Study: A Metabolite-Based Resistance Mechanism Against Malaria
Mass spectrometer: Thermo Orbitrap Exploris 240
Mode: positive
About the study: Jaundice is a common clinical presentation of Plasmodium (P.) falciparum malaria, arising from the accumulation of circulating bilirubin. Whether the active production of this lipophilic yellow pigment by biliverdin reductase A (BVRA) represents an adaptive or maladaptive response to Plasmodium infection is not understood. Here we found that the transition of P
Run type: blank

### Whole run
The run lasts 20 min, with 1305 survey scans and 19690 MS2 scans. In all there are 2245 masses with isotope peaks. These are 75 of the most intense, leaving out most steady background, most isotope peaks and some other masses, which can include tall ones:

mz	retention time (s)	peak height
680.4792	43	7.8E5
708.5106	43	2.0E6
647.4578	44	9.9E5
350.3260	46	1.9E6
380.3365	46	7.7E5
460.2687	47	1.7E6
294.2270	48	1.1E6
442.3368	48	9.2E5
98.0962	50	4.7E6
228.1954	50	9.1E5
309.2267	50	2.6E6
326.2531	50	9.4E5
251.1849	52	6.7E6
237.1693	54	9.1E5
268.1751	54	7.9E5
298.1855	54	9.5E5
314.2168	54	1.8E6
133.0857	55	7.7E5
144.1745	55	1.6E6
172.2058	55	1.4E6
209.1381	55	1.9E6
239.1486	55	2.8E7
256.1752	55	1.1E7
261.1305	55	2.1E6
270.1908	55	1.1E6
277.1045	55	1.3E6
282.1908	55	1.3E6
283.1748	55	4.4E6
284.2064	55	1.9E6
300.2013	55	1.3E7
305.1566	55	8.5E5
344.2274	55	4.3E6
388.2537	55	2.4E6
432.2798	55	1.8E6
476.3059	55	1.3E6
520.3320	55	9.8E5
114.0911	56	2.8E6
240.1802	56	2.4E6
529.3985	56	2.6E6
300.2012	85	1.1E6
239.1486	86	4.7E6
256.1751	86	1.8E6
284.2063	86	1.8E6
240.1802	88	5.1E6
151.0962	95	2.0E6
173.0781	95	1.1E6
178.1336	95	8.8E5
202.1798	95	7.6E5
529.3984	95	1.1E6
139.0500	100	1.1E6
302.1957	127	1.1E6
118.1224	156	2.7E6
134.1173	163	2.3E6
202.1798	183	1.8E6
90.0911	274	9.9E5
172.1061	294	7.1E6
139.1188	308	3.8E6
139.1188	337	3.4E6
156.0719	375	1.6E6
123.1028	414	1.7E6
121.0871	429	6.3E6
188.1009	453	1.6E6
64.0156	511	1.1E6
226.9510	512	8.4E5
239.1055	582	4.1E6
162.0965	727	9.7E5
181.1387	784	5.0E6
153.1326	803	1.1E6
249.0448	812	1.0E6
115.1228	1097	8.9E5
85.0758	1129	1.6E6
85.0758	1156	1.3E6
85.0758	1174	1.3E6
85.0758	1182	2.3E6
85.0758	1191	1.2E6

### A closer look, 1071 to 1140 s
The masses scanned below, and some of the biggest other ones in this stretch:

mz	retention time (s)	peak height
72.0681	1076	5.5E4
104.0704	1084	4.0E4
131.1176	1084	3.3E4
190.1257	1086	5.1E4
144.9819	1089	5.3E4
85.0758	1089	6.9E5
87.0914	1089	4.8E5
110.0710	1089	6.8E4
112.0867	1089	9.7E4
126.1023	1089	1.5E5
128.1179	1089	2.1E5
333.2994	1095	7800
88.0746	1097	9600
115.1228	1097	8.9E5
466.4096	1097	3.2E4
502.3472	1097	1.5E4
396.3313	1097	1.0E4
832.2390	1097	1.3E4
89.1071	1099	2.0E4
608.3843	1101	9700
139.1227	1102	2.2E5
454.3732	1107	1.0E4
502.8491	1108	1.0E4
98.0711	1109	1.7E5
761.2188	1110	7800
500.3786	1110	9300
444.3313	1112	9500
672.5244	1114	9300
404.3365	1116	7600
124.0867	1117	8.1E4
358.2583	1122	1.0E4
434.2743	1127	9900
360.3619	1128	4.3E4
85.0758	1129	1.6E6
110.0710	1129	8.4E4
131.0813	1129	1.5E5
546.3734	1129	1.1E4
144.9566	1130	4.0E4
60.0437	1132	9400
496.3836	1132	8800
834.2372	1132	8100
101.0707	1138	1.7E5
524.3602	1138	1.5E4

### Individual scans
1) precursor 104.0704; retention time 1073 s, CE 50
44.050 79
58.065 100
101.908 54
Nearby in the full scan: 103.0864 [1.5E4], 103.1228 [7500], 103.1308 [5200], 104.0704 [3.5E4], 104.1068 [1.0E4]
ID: The ion is C4H10NO2+.
Candidates for C4H9NO2 [M+H]+, with the chance of each:
- N-Ethylglycine, CCNCC(=O)O: 25%
- Dimethylglycine, CN(C)CC(=O)O: 7%
- Methyl L-alaninate, COC(=O)C(C)N: 5%
- other: 63%
Peak assignments:
- 58.065 C3H8N+ loss of CH2O2
- 44.050 C2H6N+ loss of C2H4O2

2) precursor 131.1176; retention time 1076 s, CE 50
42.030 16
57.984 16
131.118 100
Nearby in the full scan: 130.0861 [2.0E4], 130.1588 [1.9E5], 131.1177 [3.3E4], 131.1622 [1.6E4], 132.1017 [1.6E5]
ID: The ion is C6H15N2O+. A better scan would help confirm this.

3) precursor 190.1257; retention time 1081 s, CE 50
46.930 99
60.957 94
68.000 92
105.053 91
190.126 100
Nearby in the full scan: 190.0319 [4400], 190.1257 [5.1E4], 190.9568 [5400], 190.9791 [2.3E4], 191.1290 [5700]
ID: Tentative composition C9H20NOS+. A better scan would help confirm this. Much of the strong signal is not assigned to this ion.

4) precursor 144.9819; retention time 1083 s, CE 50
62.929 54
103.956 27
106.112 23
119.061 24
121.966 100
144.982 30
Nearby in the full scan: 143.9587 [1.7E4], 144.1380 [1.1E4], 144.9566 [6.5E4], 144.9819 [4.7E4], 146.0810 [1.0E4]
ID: Reads as inorganic or metal-containing ion. The spectrum may be mixed.

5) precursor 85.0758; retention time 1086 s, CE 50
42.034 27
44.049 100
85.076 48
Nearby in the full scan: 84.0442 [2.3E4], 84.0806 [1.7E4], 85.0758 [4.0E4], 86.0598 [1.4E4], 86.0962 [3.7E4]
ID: The ion is C4H9N2+.
Peak assignments:
- 85.076 C4H9N2+ (precursor)
- 44.049 C2H6N+ loss of C2H3N
- 42.034 C2H4N+ loss of C2H5N

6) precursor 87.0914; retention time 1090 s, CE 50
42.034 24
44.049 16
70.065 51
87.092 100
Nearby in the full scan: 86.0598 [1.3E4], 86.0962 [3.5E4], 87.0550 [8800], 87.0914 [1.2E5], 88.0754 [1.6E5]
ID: C4H11N2+; most likely C4H10N2 as [M+H]+. No structure assigned.
Candidates for C4H10N2 [M+H]+, with the chance of each:
- N'-ethylethene-1,2-diamine, CCNC=CN: 8%
- Piperazine, C1CNCCN1: 8%
- N'-ethylethanimidamide, CCN=C(C)N: 4%
- other: 80%
Peak assignments:
- 87.092 C4H11N2+ (precursor)
- 70.065 C4H8N+ loss of NH3
- 44.049 C2H6N+ loss of C2H5N
- 42.034 C2H4N+ loss of C2H7N

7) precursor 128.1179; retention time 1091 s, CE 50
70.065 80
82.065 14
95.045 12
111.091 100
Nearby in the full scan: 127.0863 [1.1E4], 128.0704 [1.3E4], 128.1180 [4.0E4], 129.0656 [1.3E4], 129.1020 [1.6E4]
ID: The ion is C6H14N3+.
Peak assignments:
- 111.091 C6H11N2+ loss of NH3
- 82.065 C5H8N+ loss of CH6N2
- 70.065 C4H8N+ loss of C2H6N2

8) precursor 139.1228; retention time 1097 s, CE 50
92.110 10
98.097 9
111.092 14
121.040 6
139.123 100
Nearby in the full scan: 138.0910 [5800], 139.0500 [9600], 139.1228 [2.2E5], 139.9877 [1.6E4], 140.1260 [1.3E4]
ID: The ion is C8H15N2+.
Peak assignments:
- 139.123 C8H15N2+ (precursor)
- 111.092 C6H11N2+ loss of C2H4
- 98.097 C6H12N+ loss of C2H3N

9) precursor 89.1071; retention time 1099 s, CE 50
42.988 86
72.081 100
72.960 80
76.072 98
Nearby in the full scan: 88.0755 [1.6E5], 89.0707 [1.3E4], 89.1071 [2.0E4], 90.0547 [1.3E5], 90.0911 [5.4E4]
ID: C4H13N2+; most likely C4H12N2 as [M+H]+. No structure assigned. Much of the strong signal is not assigned to this ion. The spectrum may be mixed.

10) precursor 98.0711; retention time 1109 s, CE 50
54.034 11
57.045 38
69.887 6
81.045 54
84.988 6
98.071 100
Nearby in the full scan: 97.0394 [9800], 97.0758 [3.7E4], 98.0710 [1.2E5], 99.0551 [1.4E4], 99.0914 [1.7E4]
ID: The ion is C4H8N3+.
Peak assignments:
- 98.071 C4H8N3+ (precursor)
- 81.045 C4H5N2+ loss of NH3
- 57.045 C2H5N2+ loss of C2H3N
- 54.034 C3H4N+ loss of CH4N2

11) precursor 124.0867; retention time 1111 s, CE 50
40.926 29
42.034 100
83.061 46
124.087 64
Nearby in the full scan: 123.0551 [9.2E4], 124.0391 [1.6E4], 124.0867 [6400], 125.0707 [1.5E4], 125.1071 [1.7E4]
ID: The ion is C6H10N3+.
Peak assignments:
- 124.087 C6H10N3+ (precursor)
- 83.061 C4H7N2+ loss of C2H3N
- 42.034 C2H4N+ loss of C4H6N2

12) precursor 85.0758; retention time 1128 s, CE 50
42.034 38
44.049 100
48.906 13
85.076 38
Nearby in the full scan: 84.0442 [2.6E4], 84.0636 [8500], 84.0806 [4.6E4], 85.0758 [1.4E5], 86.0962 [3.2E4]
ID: The ion is C4H9N2+.
Peak assignments:
- 85.076 C4H9N2+ (precursor)
- 44.049 C2H6N+ loss of C2H3N
- 42.034 C2H4N+ loss of C2H5N

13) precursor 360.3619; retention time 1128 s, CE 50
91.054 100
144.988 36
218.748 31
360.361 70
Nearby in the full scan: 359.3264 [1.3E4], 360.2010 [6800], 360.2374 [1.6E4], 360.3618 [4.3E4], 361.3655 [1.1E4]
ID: The ion is C25H46N+.
Peak assignments:
- 360.361 C25H46N+ (precursor)
- 91.054 C7H7+

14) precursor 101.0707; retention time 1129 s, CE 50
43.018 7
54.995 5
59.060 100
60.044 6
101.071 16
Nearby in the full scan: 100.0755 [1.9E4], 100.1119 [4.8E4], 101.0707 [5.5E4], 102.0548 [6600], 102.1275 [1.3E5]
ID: C4H9N2O+; most likely C4H8N2O as [M+H]+. No structure assigned.
Peak assignments:
- 101.071 C4H9N2O+ (precursor)
- 60.044 C2H6NO+ loss of C2H3N
- 59.060 C2H7N2+ loss of C2H2O
- 43.018 C2H3O+ loss of C2H6N2

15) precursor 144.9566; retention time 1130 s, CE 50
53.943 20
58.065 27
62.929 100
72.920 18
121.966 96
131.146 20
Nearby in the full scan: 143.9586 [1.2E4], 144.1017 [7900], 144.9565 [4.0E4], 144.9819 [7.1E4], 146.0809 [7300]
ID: Reads as inorganic or metal-containing ion. The spectrum may be mixed.

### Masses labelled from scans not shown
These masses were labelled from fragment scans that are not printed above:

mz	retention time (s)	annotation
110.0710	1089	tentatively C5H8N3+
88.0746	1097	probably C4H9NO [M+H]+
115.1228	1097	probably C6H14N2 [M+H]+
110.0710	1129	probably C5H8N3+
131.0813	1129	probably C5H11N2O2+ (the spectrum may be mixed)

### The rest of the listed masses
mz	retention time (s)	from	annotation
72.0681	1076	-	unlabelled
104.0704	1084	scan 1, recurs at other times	C4H10NO2+ (perhaps background, or a peak's tail)
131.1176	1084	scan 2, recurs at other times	probably C6H15N2O+ (perhaps background, or a peak's tail)
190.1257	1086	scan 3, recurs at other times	tentatively C9H20NOS+ (the spectrum may be mixed) (perhaps background, or a peak's tail)
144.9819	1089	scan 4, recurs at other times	probably an inorganic or metal-containing ion (perhaps background, or a peak's tail)
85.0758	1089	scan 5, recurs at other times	C4H9N2+ (perhaps background, or a peak's tail)
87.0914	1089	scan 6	probably C4H10N2 [M+H]+
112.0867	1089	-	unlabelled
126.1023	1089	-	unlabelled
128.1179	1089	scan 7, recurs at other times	C6H14N3+ (perhaps background, or a peak's tail)
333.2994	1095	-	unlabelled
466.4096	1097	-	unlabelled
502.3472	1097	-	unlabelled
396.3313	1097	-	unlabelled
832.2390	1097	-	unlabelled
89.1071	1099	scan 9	probably C4H12N2 [M+H]+ (the spectrum may be mixed)
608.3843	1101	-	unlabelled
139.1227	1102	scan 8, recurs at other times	C8H15N2+ (perhaps background, or a peak's tail)
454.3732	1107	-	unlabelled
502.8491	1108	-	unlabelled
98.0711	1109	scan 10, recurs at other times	C4H8N3+ (perhaps background, or a peak's tail)
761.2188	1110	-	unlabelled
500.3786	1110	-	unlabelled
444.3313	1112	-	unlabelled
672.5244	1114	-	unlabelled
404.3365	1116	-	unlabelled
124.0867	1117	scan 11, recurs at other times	C6H10N3+ (perhaps background, or a peak's tail)
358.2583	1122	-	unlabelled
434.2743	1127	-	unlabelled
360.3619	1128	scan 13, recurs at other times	C25H46N+ (perhaps background, or a peak's tail)
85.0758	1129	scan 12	C4H9N2+
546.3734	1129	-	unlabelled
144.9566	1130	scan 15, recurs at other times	probably an inorganic or metal-containing ion (perhaps background, or a peak's tail)
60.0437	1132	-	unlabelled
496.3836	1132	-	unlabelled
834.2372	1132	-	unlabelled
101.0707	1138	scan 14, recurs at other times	probably C4H8N2O [M+H]+ (perhaps background, or a peak's tail)
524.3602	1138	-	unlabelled